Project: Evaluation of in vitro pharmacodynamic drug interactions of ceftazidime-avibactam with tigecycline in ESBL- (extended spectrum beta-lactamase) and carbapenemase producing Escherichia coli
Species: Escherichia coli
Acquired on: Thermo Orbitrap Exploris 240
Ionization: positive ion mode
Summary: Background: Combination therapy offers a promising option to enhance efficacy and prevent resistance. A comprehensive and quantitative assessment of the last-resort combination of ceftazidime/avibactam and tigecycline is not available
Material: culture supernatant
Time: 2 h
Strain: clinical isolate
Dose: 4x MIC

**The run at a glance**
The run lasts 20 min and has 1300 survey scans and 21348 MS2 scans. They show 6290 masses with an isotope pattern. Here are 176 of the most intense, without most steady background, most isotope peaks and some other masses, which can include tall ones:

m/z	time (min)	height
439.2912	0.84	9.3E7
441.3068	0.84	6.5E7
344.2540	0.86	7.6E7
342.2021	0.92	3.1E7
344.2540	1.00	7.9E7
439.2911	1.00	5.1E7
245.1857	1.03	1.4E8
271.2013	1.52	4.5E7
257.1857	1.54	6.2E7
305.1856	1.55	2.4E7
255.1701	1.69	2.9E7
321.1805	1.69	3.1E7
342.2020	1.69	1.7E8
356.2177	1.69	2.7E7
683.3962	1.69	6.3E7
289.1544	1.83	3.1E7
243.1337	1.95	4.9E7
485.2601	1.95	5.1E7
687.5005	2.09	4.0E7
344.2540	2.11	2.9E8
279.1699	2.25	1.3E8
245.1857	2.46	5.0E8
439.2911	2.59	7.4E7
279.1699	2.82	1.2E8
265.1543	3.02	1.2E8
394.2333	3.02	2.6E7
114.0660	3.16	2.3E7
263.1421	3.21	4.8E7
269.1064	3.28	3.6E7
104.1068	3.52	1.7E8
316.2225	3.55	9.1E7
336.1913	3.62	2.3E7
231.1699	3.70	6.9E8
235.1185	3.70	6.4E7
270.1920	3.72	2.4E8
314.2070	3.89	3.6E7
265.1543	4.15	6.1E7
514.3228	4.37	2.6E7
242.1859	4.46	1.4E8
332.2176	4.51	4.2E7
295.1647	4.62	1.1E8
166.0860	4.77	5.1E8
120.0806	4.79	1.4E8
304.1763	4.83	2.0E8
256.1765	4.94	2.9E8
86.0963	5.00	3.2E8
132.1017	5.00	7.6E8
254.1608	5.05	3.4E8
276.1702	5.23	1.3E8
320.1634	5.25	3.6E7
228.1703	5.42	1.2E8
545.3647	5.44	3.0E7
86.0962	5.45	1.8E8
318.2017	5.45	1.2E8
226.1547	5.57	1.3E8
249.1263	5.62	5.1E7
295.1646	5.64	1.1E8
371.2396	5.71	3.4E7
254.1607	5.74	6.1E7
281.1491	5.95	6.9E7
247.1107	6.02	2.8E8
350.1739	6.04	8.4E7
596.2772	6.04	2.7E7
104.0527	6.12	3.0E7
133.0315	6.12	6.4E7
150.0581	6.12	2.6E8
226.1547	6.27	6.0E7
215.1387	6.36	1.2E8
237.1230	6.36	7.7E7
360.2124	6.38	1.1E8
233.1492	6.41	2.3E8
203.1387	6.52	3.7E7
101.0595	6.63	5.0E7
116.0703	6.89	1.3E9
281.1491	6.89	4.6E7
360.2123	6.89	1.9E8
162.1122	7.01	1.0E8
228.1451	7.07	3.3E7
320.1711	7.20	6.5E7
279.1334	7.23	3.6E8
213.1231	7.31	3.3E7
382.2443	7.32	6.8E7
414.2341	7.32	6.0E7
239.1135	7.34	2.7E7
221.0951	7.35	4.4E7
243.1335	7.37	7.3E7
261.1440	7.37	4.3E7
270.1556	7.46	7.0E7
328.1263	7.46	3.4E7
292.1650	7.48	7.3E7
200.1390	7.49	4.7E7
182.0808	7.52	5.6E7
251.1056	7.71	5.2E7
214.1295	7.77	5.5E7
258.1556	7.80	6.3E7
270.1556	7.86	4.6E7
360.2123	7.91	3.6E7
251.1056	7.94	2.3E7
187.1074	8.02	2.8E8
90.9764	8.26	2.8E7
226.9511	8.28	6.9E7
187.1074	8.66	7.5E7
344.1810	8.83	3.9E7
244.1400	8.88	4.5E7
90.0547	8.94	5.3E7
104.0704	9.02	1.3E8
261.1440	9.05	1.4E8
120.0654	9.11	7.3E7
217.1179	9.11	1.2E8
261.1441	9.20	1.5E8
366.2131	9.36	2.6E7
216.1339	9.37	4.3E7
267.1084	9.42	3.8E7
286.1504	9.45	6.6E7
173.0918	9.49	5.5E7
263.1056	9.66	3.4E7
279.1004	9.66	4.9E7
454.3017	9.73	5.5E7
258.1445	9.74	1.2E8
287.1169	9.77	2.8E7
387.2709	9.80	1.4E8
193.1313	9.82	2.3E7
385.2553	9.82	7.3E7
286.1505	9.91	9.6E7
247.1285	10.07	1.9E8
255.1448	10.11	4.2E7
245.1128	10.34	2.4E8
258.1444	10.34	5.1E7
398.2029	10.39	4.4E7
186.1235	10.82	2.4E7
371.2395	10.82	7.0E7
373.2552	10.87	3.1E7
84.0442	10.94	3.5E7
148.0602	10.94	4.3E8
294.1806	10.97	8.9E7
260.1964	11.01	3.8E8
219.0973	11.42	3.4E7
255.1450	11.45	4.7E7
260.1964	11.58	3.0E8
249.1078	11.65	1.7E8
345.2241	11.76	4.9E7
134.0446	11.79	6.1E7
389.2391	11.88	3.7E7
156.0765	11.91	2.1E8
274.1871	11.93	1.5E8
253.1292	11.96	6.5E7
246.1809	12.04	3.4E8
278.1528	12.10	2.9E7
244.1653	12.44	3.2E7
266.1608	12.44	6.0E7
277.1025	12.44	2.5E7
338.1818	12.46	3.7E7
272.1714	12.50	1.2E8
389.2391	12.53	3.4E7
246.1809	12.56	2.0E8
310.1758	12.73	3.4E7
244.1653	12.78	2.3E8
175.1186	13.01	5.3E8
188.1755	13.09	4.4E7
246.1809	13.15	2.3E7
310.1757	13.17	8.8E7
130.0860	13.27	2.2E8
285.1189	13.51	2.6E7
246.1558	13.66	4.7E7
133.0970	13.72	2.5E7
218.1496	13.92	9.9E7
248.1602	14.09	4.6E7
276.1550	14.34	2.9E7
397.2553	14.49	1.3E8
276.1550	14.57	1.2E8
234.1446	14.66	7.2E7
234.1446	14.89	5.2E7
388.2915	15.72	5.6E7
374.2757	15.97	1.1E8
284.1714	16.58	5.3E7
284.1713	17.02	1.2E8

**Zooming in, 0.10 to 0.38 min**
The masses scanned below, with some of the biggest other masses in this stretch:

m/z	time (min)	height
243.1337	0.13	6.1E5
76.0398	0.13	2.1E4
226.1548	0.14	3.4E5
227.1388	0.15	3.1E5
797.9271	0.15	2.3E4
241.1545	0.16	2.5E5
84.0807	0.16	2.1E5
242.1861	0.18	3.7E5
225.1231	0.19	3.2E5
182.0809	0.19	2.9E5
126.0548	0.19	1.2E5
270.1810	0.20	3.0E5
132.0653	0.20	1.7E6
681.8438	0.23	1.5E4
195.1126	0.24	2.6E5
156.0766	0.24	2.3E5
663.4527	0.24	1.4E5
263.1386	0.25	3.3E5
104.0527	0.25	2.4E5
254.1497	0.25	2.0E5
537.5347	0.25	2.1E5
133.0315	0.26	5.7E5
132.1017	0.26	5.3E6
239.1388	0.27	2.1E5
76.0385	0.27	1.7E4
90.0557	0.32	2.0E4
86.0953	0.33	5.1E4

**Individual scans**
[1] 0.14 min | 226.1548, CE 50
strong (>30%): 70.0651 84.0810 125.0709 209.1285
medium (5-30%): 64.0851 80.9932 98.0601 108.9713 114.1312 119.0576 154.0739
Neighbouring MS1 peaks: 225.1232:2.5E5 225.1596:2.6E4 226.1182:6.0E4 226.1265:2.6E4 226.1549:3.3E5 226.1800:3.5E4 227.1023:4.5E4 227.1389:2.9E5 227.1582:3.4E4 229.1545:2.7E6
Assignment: Assigned ions: 209.1285 C11H17N2O2+, 125.0709 C6H9N2O+. Likely formula C11H19N3O2 ([M+H]+, ion C11H20N3O2+). Likely class: Carboxylic acids and derivatives.

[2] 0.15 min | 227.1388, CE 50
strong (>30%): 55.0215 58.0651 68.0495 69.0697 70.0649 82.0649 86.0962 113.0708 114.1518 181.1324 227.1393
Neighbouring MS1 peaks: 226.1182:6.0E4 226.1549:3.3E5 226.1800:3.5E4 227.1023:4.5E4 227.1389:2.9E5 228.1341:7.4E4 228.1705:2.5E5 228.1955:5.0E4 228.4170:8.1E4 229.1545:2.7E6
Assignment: Likely formula C11H18N2O3 ([M+H]+, ion C11H19N2O3+). Likely class: Carboxylic acids and derivatives.
Possible structures for C11H18N2O3 [M+H]+ (probability):
0.12 cyclo(L-Leu-L-4-Hyp), CC(C)CC1NC(=O)C2CC(O)CN2C1=O
0.10 CC(C)CC1NC(=O)C2C(O)CCN2C1=O
0.07 CCC(C)C1NC(=O)C2C(O)CCN2C1=O
0.04 CCC(C)C1NC(=O)C2CCC(O)N2C1=O
0.04 Staphyloamide A, CCC(C)C1NC(=O)C2(O)CCCN2C1=O
0.63 not listed

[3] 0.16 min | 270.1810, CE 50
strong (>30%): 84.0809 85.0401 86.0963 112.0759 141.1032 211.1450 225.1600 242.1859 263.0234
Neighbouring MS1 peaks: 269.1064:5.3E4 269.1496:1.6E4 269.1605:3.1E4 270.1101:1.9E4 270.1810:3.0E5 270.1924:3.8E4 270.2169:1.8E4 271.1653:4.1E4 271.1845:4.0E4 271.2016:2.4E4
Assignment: Composition C13H24N3O3+; not identified further. Likely class: Carboxylic acids and derivatives.

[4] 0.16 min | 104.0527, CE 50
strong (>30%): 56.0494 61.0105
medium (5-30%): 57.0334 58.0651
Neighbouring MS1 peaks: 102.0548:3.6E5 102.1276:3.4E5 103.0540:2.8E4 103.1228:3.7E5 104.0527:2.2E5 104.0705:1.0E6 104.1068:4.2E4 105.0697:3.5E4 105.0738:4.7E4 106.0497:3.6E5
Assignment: Likely formula C4H9NS ([M+H]+, ion C4H10NS+).
Possible structures for C4H9NS [M+H]+ (probability):
0.17 CSCCC=N (in silico)
0.10 1-(methylsulfanylmethyl)aziridine, CSCN1CC1
0.05 N-(methylsulfanylmethyl)ethenamine, C=CNCSC
0.68 not listed

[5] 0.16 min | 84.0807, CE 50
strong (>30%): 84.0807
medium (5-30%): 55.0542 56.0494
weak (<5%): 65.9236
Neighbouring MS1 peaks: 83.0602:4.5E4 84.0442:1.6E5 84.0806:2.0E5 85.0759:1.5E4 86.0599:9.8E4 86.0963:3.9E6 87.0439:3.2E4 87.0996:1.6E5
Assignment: Composition C5H10N+; not identified further.
Possible structures for C5H9N [M+H]+ (probability):
0.16 Pentanenitrile, CCCCC#N
0.05 2-Methylbutyronitrile, CCC(C)C#N
0.79 not listed

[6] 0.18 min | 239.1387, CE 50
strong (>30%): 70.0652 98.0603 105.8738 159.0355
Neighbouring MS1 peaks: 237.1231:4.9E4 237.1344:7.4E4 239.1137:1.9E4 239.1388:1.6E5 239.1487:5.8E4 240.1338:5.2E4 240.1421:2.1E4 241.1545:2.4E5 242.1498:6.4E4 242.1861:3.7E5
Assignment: Composition C12H19N2O3+; not identified further.

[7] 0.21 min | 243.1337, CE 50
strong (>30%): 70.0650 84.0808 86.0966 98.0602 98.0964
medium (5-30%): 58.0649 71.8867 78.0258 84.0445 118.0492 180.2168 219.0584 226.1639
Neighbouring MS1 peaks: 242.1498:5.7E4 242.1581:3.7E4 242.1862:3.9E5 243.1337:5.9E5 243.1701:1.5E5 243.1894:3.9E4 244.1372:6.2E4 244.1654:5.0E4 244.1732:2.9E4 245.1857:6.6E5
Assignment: Fragment formulas: 98.0964 C6H12N+, 98.0602 C5H8NO+, 84.0808 C5H10N+, 70.0650 C4H8N+. Composition C11H19N2O4+; not identified further.

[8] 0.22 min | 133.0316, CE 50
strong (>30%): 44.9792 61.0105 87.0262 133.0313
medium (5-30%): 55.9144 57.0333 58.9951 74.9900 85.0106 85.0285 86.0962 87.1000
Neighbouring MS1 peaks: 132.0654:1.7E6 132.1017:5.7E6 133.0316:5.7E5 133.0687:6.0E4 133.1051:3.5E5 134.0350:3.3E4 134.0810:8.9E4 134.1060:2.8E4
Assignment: Peaks explained: 87.0262 C4H7S+, 85.0106 C4H5S+, 61.0105 C2H5S+, 44.9792 CHS+. Composition C5H9O2S+; not identified further.

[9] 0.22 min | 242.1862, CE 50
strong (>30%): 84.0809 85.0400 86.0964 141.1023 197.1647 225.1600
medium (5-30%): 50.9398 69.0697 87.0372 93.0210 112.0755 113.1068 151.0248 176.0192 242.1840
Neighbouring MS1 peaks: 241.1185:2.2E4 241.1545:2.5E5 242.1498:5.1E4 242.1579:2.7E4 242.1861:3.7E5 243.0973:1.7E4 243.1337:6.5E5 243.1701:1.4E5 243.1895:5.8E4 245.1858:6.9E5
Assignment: Assigned product ions: 225.1600 C12H21N2O2+, 141.1023 C7H13N2O+, 86.0964 C5H12N+, 84.0809 C5H10N+. Composition C12H24N3O2+; not identified further.

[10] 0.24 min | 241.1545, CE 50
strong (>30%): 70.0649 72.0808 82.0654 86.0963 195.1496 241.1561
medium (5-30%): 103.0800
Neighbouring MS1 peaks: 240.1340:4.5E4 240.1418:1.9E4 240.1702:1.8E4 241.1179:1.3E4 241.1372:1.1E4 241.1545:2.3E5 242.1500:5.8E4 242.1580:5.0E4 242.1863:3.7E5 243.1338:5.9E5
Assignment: Composition C12H21N2O3+; not identified further. Likely class: Carboxylic acids and derivatives.

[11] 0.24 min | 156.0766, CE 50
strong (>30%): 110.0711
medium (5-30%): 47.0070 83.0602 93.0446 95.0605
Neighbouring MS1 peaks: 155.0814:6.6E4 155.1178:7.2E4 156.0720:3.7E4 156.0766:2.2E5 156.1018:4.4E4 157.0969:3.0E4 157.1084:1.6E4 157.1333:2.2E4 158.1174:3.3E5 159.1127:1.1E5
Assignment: Likely formula C6H9N3O2 ([M+H]+, ion C6H10N3O2+). Likely class: Carboxylic acids and derivatives.
Possible structures for C6H9N3O2 [M+H]+ (probability):
0.32 histidine, NC(Cc1c[nH]cn1)C(=O)O
0.68 not listed

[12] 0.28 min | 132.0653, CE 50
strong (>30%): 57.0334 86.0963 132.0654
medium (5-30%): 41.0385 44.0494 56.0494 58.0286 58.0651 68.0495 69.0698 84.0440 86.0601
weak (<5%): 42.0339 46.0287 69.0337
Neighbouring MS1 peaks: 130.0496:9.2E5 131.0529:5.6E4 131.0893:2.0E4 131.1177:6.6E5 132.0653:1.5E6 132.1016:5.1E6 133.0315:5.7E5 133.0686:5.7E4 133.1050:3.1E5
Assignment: Composition C5H10NO3+; not identified further. The spectrum may be mixed.

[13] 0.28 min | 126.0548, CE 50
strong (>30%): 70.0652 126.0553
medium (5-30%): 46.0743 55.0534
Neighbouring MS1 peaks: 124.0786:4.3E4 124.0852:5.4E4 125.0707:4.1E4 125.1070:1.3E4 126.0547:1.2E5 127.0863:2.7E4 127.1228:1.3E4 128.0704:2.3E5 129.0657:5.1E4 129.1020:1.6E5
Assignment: Composition C6H8NO2+; not identified further. A better scan would help confirm this.
Possible structures for C6H7NO2 [M+H]+ (probability):
0.14 4-cyclopropyl-1,2-oxazol-3-one, O=c1[nH]occ1C1CC1
0.04 2-methyl-2-azabicyclo[3.1.0]hexane-3,4-dione, CN1C(=O)C(=O)C2CC21
0.04 4-cyclopropyl-3H-1,3-oxazol-2-one, O=c1[nH]c(C2CC2)co1
0.78 not listed

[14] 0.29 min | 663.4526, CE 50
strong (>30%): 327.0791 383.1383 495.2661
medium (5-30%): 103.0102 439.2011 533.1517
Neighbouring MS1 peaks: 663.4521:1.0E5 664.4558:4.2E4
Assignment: [M+H]+ of C42H63O4P; probably Tris(2,4-di-tert-butylphenyl)phosphate, CC(C)(C)c1ccc(OP(=O)(Oc2ccc(C(C)(C)C)cc2C(C)(C)C)Oc2ccc(C(C)(C)C)cc2C(C)(C)C)c(C(C)(C)C)c1 or a near isomer.

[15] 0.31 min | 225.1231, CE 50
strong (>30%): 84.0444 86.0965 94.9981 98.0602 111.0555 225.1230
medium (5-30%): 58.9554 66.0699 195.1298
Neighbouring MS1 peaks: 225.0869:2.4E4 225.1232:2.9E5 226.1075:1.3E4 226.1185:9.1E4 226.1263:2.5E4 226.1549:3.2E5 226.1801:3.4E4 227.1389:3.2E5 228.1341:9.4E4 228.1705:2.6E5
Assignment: Composition C11H17N2O3+; not identified further.

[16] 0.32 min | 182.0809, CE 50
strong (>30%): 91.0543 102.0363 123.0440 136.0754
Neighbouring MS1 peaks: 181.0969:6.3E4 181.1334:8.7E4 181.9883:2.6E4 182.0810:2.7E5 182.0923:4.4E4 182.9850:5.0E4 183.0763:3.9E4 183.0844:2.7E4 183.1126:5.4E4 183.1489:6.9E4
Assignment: Likely formula C9H11NO3 ([M+H]+, ion C9H12NO3+).

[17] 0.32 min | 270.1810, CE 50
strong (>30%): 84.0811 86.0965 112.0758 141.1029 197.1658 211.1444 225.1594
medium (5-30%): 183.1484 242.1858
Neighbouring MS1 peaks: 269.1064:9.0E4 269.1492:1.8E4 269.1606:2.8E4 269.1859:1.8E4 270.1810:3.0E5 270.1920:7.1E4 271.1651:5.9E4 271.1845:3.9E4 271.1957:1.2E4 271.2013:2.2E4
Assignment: Composition C13H24N3O3+; not identified further. Likely class: Carboxylic acids and derivatives. A better scan would help confirm this.

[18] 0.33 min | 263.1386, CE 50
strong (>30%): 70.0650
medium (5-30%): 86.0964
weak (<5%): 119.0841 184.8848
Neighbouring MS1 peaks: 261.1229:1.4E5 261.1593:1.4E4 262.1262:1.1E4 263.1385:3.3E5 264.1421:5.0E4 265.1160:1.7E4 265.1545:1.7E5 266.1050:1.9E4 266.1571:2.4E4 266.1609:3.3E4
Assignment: Likely formula C14H18N2O3 ([M+H]+, ion C14H19N2O3+).
Possible structures for C14H18N2O3 [M+H]+ (probability):
0.29 Prolylyphenylalanine, O=C(O)C(Cc1ccccc1)NC(=O)C1CCCN1
0.71 not listed

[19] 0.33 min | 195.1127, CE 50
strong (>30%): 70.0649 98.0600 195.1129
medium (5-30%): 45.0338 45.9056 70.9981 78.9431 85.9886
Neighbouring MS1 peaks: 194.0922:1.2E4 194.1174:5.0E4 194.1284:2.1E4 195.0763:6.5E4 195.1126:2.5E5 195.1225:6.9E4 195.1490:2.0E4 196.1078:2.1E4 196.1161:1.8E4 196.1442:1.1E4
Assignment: Composition C10H15N2O2+; not identified further.

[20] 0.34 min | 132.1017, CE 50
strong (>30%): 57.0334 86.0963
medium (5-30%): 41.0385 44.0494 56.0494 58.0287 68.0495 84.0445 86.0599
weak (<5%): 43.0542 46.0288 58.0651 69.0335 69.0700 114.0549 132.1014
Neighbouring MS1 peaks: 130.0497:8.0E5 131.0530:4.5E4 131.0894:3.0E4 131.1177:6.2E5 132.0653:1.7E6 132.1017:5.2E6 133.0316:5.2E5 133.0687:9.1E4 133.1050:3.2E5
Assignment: Composition C6H14NO2+; not identified further. Likely class: Carboxylic acids and derivatives.

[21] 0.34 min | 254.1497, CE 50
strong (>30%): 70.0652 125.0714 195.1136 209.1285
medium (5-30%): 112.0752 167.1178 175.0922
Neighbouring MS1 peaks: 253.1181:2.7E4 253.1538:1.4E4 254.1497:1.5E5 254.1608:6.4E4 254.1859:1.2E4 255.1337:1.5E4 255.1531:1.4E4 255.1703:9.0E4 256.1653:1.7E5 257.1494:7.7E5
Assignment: Composition C12H20N3O3+; not identified further. Likely class: Carboxylic acids and derivatives.

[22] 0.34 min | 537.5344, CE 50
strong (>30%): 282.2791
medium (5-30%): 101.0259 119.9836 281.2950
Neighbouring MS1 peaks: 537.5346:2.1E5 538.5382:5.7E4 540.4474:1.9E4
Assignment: [M+H]+ of C34H68N2O2; a weak lead is N-[2-(hexadecanoylamino)ethyl]hexadecanamide, CCCCCCCCCCCCCCCC(=O)NCCNC(=O)CCCCCCCCCCCCCCC or something close to it. Likely class: Fatty Acyls.

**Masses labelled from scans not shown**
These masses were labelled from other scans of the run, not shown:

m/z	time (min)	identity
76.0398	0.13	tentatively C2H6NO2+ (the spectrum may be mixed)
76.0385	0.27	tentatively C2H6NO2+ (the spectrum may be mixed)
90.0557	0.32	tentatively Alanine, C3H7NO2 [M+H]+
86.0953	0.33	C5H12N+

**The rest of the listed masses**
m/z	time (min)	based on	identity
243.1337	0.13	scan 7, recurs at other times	C11H19N2O4+ (perhaps background, or a peak's tail)
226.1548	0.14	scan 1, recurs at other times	probably C11H19N3O2 [M+H]+ (perhaps background, or a peak's tail)
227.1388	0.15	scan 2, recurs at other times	probably C11H18N2O3 [M+H]+ (perhaps background, or a peak's tail)
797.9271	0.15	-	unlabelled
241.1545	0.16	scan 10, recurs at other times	C12H21N2O3+ (perhaps background, or a peak's tail)
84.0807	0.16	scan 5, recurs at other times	C5H10N+ (perhaps background, or a peak's tail)
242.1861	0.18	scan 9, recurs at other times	C12H24N3O2+ (perhaps background, or a peak's tail)
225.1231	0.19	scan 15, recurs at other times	C11H17N2O3+ (perhaps background, or a peak's tail)
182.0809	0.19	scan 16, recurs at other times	probably C9H11NO3 [M+H]+ (perhaps background, or a peak's tail)
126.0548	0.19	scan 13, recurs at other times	probably C6H8NO2+ (perhaps background, or a peak's tail)
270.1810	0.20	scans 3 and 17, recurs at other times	C13H24N3O3+ (perhaps background, or a peak's tail)
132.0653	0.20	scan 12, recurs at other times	probably C5H10NO3+ (the spectrum may be mixed) (perhaps background, or a peak's tail)
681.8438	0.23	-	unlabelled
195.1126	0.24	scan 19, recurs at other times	C10H15N2O2+ (perhaps background, or a peak's tail)
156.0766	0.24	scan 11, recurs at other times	probably C6H9N3O2 [M+H]+ (perhaps background, or a peak's tail)
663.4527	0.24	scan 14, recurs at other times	likely Tris(2,4-di-tert-butylphenyl)phosphate or an isomer, C42H63O4P [M+H]+, usually a lab contaminant (perhaps background, or a peak's tail)
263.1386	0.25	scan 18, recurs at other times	probably C14H18N2O3 [M+H]+ (perhaps background, or a peak's tail)
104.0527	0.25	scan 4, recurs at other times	probably C4H9NS [M+H]+ (perhaps background, or a peak's tail)
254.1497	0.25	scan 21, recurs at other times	C12H20N3O3+ (perhaps background, or a peak's tail)
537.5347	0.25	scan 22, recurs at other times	tentatively N-[2-(hexadecanoylamino)ethyl]hexadecanamide or an isomer, C34H68N2O2 [M+H]+, usually a lab contaminant (perhaps background, or a peak's tail)
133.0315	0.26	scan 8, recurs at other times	C5H9O2S+ (perhaps background, or a peak's tail)
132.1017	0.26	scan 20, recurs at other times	C6H14NO2+ (perhaps background, or a peak's tail)
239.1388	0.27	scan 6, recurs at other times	C12H19N2O3+ (perhaps background, or a peak's tail)